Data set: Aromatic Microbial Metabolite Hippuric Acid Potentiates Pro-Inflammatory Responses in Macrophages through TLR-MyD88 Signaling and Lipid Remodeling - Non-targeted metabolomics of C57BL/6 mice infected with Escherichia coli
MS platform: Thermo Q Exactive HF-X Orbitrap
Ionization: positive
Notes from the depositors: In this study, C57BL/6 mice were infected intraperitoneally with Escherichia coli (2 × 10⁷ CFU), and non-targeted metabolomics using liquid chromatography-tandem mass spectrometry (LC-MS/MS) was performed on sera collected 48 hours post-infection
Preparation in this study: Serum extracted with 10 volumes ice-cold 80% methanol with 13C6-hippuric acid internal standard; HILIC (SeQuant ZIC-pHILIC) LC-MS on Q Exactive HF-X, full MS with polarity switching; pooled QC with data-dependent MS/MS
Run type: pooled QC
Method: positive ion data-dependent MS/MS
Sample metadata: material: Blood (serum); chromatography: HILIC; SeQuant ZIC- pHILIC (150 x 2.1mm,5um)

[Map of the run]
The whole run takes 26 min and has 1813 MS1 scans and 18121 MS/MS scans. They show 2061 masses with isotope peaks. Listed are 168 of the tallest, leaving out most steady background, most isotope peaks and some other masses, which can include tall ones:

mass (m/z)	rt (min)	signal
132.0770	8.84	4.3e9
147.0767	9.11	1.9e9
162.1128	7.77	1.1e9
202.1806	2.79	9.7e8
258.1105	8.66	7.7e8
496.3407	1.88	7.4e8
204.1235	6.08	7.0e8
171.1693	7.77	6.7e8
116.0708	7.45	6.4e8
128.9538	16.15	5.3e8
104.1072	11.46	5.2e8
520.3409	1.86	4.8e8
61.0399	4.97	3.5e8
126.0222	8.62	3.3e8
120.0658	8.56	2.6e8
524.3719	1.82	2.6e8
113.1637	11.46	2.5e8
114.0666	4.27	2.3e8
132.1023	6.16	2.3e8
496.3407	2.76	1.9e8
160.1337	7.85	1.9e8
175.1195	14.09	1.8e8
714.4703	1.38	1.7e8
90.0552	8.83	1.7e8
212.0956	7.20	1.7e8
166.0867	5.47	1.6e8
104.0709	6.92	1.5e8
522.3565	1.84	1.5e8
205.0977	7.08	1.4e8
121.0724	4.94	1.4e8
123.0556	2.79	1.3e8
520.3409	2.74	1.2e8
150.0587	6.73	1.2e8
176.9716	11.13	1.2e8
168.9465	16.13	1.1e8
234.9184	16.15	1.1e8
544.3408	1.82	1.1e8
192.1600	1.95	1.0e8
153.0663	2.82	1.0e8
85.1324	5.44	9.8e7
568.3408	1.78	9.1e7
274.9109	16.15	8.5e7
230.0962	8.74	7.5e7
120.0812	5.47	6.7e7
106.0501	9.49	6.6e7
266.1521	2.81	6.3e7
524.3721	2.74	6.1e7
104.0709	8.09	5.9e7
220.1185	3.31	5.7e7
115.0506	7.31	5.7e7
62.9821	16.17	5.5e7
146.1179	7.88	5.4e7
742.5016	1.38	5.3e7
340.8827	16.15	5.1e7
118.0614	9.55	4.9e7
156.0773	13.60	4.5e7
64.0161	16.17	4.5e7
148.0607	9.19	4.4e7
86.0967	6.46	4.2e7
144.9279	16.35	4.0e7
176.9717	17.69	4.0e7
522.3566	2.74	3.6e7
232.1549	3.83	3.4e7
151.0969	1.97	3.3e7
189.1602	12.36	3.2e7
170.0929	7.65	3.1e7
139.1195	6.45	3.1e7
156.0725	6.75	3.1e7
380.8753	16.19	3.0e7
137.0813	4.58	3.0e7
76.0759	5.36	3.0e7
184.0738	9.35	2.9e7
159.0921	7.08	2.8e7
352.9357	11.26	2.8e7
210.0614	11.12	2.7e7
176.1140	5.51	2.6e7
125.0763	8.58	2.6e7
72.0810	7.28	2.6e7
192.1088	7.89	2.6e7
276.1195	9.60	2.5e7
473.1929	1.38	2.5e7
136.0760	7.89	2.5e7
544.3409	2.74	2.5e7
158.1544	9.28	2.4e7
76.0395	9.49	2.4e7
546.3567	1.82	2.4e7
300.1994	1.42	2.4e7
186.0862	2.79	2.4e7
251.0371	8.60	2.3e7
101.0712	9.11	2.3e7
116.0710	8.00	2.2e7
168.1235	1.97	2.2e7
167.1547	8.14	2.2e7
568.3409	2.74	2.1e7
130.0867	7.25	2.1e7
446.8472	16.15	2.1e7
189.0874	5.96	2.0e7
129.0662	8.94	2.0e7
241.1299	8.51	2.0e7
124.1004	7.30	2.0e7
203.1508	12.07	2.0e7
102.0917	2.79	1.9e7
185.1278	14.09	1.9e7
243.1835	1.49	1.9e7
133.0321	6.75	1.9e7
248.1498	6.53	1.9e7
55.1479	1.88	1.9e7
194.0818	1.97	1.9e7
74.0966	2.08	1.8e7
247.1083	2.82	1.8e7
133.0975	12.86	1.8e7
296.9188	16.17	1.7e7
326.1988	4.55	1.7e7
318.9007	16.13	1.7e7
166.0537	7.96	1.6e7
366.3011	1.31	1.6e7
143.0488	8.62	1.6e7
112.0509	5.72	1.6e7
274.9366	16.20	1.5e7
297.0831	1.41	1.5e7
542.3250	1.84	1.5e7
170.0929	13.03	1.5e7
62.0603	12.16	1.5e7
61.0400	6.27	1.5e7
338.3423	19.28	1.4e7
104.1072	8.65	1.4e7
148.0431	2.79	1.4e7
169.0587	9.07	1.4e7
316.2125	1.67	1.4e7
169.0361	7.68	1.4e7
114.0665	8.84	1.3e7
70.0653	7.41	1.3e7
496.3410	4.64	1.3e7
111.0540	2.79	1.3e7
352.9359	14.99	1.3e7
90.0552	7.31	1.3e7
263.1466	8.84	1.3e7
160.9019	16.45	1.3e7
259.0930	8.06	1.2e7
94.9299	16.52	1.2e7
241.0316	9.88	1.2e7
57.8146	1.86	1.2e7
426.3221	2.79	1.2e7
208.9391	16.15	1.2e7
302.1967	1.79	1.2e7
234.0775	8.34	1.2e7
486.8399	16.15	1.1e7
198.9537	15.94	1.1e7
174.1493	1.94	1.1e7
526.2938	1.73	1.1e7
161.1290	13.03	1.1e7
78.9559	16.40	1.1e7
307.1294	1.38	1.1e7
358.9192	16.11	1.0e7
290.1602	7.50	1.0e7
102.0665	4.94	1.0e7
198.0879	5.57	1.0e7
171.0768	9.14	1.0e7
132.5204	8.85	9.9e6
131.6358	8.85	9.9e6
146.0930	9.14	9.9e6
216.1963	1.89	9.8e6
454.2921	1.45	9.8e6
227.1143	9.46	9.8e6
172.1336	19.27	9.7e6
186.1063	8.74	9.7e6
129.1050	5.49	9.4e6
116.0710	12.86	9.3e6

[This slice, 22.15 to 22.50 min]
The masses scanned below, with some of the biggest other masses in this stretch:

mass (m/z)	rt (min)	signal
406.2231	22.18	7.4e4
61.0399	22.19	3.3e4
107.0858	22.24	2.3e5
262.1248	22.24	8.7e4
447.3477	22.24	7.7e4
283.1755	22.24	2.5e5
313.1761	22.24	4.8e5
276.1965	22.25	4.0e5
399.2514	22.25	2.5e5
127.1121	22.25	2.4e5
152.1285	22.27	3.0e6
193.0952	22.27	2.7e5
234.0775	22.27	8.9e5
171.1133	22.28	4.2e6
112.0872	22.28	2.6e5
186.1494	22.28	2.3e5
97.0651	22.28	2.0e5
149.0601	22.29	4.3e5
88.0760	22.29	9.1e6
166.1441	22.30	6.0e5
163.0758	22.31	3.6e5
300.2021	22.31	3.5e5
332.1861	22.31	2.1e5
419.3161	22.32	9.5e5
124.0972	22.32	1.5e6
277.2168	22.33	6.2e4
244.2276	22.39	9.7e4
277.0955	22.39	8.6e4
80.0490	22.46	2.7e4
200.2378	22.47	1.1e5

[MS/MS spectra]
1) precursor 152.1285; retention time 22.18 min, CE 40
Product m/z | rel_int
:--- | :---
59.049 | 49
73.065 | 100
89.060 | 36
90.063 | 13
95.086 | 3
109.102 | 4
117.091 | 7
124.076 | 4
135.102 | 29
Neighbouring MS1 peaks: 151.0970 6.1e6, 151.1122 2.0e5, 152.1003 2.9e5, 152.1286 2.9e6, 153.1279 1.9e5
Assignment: Ion C6H18NO3+, likely [M+NH4]+ of C6H14O3; structure open. Likely class: Organooxygen compounds.
Peak assignments:
- 135.102 C6H15O3+ (loss of NH3)
- 117.091 C6H13O2+ (loss of H2O + NH3)
- 89.060 C4H9O2+
- 73.065 C4H9O+
- 59.049 C3H7O+
Possible structures for C6H14O3 [M+NH4]+ (probability):
- 2-(2-Ethoxyethoxy)ethanol, CCOCCOCCO: 0.60
- not listed: 0.40

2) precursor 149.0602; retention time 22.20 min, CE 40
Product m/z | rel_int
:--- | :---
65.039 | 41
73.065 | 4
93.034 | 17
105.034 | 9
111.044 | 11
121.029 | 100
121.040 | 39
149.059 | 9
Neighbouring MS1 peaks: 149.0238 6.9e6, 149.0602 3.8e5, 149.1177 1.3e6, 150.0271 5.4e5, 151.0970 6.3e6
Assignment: The ion is C9H9O2+.
Peak assignments:
- 149.059 precursor
- 121.029 C7H5O2+ (loss of C2H4)
- 111.044 C6H7O2+ (loss of C3H2)
- 105.034 C7H5O+ (loss of C2H4O)
- 93.034 C6H5O+ (loss of C3H4O)
- 65.039 C5H5+ (loss of C4H4O2)
Possible structures for C9H10O3 [M+H-H2O]+ (probability):
- Ethyl salicylate, CCOC(=O)c1ccccc1O: 0.23
- 2-Ethoxybenzoic acid, CCOc1ccccc1C(=O)O: 0.03
- not listed: 0.74

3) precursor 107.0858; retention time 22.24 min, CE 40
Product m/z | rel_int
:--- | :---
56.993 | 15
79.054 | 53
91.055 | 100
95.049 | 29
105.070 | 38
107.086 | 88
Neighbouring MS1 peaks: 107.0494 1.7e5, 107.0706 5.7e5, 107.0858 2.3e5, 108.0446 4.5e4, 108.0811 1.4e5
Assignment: The ion is C8H11+.
Peak assignments:
- 107.086 precursor
- 91.055 C7H7+ (loss of CH4)
- 79.054 C6H7+ (loss of C2H4)
Possible structures for C8H12O [M+H-H2O]+ (probability):
- 2,5-dimethylcyclohexa-2,4-dien-1-ol, CC1=CC=C(C)C(O)C1: 0.07
- 1,5-dimethylcyclohexa-2,4-dien-1-ol, CC1=CC=CC(C)(O)C1: 0.06
- 1,4-dimethylcyclohexa-2,4-dien-1-ol, CC1=CCC(C)(O)C=C1: 0.05
- not listed: 0.82

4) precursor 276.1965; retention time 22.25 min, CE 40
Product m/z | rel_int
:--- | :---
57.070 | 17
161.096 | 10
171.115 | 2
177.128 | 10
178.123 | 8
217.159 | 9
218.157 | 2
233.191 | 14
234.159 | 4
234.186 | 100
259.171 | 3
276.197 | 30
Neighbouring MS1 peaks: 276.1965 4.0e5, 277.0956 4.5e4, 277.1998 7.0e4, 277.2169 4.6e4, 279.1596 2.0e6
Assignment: The ion is C17H26NO2+.
Peak assignments:
- 276.197 precursor
- 234.186 C15H24NO+ (loss of C2H2O)
- 233.191 C16H25O+ (loss of HNCO)
- 217.159 C15H21O+ (loss of C2H5NO)
- 178.123 C11H16NO+ (loss of C6H10O)
- 177.128 C12H17O+ (loss of C5H9NO)
- 161.096 C11H13O+
- 57.070 C4H9+
Possible structures for C17H25NO2 [M+H]+ (probability):
- CC(C)(C)c1cc(C2CC(=O)N2)cc(C(C)(C)C)c1O (in silico): 0.10
- 3-(3,5-ditert-butyl-2-hydroxyphenyl)prop-2-enamide, CC(C)(C)c1cc(C=CC(N)=O)c(O)c(C(C)(C)C)c1: 0.03
- not listed: 0.87

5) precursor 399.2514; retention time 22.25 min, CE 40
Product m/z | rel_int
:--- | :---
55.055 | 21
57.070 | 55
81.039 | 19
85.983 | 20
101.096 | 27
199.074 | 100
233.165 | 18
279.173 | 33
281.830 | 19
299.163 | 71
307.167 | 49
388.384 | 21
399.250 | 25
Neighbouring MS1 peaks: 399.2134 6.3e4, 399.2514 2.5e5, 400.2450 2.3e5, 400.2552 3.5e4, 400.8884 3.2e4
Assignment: [M+H]+ of C18H39O7P: Tri(butoxyethyl)phosphate, CCCCOCCOP(=O)(OCCOCCCC)OCCOCCCC, or an isomer much like it. Likely class: Organic phosphoric acids and derivatives.
Peak assignments:
- 399.250 precursor
- 299.163 C12H28O6P+
- 279.173 C13H28O4P+
- 199.074 C6H16O5P+
- 101.096 C6H13O+
- 57.070 C4H9+
- 55.055 C4H7+
Possible structures for C18H39O7P [M+H]+ (probability):
- Tri(butoxyethyl)phosphate, CCCCOCCOP(=O)(OCCOCCCC)OCCOCCCC: 0.42
- not listed: 0.58

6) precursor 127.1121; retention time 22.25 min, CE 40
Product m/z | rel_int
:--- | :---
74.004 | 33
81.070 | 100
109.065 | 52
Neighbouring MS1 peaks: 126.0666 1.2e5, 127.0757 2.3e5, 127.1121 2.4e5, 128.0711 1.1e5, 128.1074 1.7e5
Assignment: The ion is C8H15O+.
Peak assignments:
- 81.070 C6H9+ (loss of C2H6O)
Possible structures for C8H14O [M+H]+ (probability):
- 1-cyclobutyl-2-methylprop-2-en-1-ol, C=C(C)C(O)C1CCC1: 0.04
- 1-ethoxy-2-methylidenecyclopentane, C=C1CCCC1OCC: 0.04
- 1-ethoxy-3-methylidenecyclopentane, C=C1CCC(OCC)C1: 0.04
- not listed: 0.88

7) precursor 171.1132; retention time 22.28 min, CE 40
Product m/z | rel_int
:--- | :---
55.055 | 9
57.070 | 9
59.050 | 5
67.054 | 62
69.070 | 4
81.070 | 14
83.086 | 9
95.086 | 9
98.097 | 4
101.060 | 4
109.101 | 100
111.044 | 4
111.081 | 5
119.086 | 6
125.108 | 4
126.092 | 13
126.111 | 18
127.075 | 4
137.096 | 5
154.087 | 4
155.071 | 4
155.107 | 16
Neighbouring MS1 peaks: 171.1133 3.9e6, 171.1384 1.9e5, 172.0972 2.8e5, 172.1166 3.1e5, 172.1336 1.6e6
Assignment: The ion is C8H15N2O2+.

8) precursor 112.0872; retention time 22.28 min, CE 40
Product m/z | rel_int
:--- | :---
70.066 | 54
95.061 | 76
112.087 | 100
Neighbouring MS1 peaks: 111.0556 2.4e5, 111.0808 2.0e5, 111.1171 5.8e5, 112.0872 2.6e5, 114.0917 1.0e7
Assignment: The ion is C5H10N3+. May be an in-source fragment.
Peak assignments:
- 112.087 precursor
- 95.061 C5H7N2+ (loss of NH3)
- 70.066 C4H8N+ (loss of CH2N2)

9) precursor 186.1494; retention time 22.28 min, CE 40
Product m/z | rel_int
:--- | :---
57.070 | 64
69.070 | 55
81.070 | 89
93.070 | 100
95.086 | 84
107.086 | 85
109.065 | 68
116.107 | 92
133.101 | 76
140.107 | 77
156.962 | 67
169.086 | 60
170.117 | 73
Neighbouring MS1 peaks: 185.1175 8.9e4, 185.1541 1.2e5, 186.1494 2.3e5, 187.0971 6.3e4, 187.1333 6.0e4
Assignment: The ion is C10H20NO2+.
Peak assignments:
- 133.101 C10H13+ (loss of 2 H2O + NH3)
- 109.065 C7H9O+
- 107.086 C8H11+
- 95.086 C7H11+ (loss of C3H9NO2)
- 93.070 C7H9+
- 81.070 C6H9+
- 69.070 C5H9+
- 57.070 C4H9+

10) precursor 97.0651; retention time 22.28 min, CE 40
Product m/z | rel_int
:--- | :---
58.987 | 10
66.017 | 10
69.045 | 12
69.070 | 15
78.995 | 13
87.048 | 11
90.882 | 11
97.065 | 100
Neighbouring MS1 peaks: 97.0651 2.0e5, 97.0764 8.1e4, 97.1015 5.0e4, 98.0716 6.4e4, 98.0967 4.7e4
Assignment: Best ion formula, uncertain: C6H9O+.

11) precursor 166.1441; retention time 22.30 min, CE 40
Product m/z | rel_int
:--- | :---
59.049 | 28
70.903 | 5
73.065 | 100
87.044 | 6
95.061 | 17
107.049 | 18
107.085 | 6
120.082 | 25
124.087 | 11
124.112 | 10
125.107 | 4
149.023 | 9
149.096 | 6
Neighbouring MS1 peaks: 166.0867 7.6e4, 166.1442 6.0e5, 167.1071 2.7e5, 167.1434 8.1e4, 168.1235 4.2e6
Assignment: Ion C7H20NO3+, likely [M+NH4]+ of C7H16O3; structure open. Likely class: Organooxygen compounds.
Peak assignments:
- 87.044 C4H7O2+
- 73.065 C4H9O+
- 59.049 C3H7O+
Possible structures for C7H16O3 [M+NH4]+ (probability):
- 1-(1-methoxypropan-2-yloxy)propan-2-ol, COCC(C)OCC(C)O: 0.14
- 1-(2-methoxypropoxy)propan-2-ol, COC(C)COCC(C)O: 0.04
- 2-(1-methoxypropan-2-yloxy)propan-1-ol, COCC(C)OC(C)CO: 0.04
- 1-ethoxy-2-(2-methoxyethoxy)ethane, CCOCCOCCOC: 0.03
- not listed: 0.75

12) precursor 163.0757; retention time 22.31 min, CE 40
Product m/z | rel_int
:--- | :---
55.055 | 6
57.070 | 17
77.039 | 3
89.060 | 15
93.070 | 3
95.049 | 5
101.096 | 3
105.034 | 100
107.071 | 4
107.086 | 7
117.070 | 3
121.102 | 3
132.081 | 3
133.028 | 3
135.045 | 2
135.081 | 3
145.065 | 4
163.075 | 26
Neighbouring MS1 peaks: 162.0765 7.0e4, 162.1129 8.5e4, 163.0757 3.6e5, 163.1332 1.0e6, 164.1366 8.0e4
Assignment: The ion is C10H11O2+.
Peak assignments:
- 163.075 precursor
- 107.086 C8H11+ (loss of C2O2)
- 105.034 C7H5O+ (loss of C3H6O)
- 95.049 C6H7O+ (loss of C4H4O)
- 55.055 C4H7+
Possible structures for C10H10O2 [M+H]+ (probability):
- Benzoylacetone, CC(=O)CC(=O)c1ccccc1: 0.48
- Allyl benzoate, C=CCOC(=O)c1ccccc1: 0.10
- not listed: 0.42

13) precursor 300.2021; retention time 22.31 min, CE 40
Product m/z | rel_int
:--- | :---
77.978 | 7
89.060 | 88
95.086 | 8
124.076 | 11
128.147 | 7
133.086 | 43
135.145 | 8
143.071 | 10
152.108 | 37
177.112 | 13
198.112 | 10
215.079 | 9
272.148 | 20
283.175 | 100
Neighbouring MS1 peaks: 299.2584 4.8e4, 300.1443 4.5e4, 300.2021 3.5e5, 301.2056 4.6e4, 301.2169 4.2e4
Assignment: The ion is C12H30NO7+. Likely class: Organooxygen compounds.
Peak assignments:
- 283.175 C12H27O7+ (loss of NH3)
- 152.108 C9H14NO+
- 143.071 C7H11O3+
- 133.086 C6H13O3+
- 95.086 C7H11+
- 89.060 C4H9O2+

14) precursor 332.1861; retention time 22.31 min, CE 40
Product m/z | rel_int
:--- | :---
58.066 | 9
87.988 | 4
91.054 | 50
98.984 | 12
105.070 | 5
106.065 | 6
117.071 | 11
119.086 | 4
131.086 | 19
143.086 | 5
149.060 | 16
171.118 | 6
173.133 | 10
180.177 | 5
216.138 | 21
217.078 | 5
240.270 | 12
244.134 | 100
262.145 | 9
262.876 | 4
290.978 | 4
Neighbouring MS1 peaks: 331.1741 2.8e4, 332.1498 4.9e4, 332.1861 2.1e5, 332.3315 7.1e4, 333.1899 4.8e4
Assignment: The ion is C19H26NO4+.
Peak assignments:
- 262.145 C15H20NO3+ (loss of C4H6O)
- 244.134 C15H18NO2+ (loss of C4H8O2)
- 216.138 C14H18NO+
- 173.133 C13H17+
- 171.118 C13H15+
- 149.060 C9H9O2+
- 143.086 C11H11+
- 131.086 C10H11+
- 119.086 C9H11+
- 117.071 C9H9+
- 106.065 C7H8N+
- 105.070 C8H9+
- 91.054 C7H7+
- 58.066 C3H8N+

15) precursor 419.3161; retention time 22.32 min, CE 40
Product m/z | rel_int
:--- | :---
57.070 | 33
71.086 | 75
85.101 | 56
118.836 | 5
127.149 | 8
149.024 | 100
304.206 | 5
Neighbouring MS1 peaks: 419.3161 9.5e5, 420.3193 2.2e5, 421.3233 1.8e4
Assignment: The ion is C26H43O4+. Likely class: Benzene and substituted derivatives.
Peak assignments:
- 149.024 C8H5O3+
- 127.149 C9H19+
- 85.101 C6H13+
- 71.086 C5H11+
- 57.070 C4H9+

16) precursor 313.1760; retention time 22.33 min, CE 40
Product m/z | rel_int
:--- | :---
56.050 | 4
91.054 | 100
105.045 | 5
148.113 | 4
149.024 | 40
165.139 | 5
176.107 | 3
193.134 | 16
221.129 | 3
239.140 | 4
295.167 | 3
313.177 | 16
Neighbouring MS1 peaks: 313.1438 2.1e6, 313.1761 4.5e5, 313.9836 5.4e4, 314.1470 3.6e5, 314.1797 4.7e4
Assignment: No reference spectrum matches. Formula candidates: C15H25N2O5+ 0.92. The first would be C15H24N2O5 as [M+H]+. Under C15H25N2O5+: fragments: 193.134 C11H17N2O+, 165.139 C10H17N2+, 149.024 C8H5O3+, 105.045 C6H5N2+, 91.054 C7H7+. The spectrum may be mixed.

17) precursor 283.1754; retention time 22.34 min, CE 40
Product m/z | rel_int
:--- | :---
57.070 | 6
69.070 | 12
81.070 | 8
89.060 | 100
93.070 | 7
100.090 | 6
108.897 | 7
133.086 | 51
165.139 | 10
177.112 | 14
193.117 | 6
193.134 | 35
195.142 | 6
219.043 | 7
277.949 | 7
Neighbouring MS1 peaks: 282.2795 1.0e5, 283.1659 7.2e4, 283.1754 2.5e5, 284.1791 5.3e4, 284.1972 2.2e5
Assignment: Likely Hexaethylene glycol, OCCOCCOCCOCCOCCOCCO (C12H26O7, [M+H]+). Likely class: Organooxygen compounds.
Peak assignments:
- 177.112 C8H17O4+
- 133.086 C6H13O3+
- 93.070 C7H9+
- 89.060 C4H9O2+
- 81.070 C6H9+
- 69.070 C5H9+
- 57.070 C4H9+
Possible structures for C12H26O7 [M+H]+ (probability):
- Hexaethylene glycol, OCCOCCOCCOCCOCCOCCO: 0.71
- not listed: 0.29

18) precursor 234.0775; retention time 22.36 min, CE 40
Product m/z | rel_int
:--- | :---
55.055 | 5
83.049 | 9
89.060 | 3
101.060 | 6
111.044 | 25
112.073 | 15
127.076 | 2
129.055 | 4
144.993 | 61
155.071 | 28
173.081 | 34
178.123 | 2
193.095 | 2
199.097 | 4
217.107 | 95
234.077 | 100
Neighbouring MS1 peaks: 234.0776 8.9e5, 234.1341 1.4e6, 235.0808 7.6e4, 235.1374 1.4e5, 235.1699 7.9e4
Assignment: Best ion formula, uncertain: C7H17NNaO4S+. The spectrum may be mixed.

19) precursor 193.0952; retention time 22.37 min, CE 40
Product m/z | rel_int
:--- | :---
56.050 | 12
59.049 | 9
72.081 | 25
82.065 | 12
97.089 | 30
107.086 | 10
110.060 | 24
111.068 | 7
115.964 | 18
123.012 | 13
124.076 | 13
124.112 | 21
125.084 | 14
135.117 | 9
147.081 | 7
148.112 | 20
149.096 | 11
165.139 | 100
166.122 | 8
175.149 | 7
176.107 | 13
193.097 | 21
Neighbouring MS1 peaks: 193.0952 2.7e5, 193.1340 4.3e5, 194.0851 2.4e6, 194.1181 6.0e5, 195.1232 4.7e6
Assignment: Best ion formula, uncertain: C8H14N2NaO2+. Another ion of the same compound would help confirm this. The spectrum may be mixed.

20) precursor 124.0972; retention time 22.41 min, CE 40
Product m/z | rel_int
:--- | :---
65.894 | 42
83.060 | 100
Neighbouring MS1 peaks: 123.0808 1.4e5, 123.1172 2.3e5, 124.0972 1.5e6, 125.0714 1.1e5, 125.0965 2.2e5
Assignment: Best ion formula, uncertain: C4H14NO3+. Another ion of the same compound would help confirm this.

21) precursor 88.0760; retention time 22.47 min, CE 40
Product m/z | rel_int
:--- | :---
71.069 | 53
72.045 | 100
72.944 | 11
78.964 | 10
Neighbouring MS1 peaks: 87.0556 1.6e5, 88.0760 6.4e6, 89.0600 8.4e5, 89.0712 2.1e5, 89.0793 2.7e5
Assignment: The ion is C4H10NO+.
Peak assignments:
- 72.045 C3H6NO+ (loss of CH4)
Possible structures for C4H9NO [M+H]+ (probability):
- Dimethylacetamide, CC(=O)N(C)C: 0.36
- Butyramide, CCCC(N)=O: 0.08
- not listed: 0.56

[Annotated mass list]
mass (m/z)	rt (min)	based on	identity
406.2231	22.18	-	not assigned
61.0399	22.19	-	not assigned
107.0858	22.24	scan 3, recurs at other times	C8H11+ (perhaps background, or a peak's tail)
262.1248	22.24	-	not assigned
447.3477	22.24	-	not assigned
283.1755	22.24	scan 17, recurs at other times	likely Hexaethylene glycol, C12H26O7 [M+H]+, usually a lab contaminant (perhaps background, or a peak's tail)
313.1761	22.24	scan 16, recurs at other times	not assigned (perhaps background, or a peak's tail)
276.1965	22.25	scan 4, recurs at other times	C17H26NO2+ (perhaps background, or a peak's tail)
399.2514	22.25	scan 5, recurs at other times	Tri(butoxyethyl)phosphate or an isomer, C18H39O7P [M+H]+, usually a lab contaminant (perhaps background, or a peak's tail)
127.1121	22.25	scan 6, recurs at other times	C8H15O+ (perhaps background, or a peak's tail)
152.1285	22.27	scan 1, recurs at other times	probably C6H14O3 [M+NH4]+ (perhaps background, or a peak's tail)
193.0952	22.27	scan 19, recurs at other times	tentatively C8H14N2NaO2+ (the spectrum may be mixed) (perhaps background, or a peak's tail)
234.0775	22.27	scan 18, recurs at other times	tentatively C7H17NNaO4S+ (the spectrum may be mixed) (perhaps background, or a peak's tail)
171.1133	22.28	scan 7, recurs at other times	probably C8H15N2O2+ (perhaps background, or a peak's tail)
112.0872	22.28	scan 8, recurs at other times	C5H10N3+ (perhaps background, or a peak's tail)
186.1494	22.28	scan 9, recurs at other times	C10H20NO2+ (perhaps background, or a peak's tail)
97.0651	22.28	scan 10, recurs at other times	tentatively C6H9O+ (perhaps background, or a peak's tail)
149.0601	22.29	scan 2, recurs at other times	C9H9O2+ (perhaps background, or a peak's tail)
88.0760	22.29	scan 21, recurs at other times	C4H10NO+ (perhaps background, or a peak's tail)
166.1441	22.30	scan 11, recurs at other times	probably C7H16O3 [M+NH4]+ (perhaps background, or a peak's tail)
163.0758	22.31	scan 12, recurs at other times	C10H11O2+ (perhaps background, or a peak's tail)
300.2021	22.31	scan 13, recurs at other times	C12H30NO7+ (perhaps background, or a peak's tail)
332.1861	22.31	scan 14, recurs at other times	C19H26NO4+ (perhaps background, or a peak's tail)
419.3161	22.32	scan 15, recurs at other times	C26H43O4+ (perhaps background, or a peak's tail)
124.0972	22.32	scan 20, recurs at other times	tentatively C4H14NO3+ (perhaps background, or a peak's tail)
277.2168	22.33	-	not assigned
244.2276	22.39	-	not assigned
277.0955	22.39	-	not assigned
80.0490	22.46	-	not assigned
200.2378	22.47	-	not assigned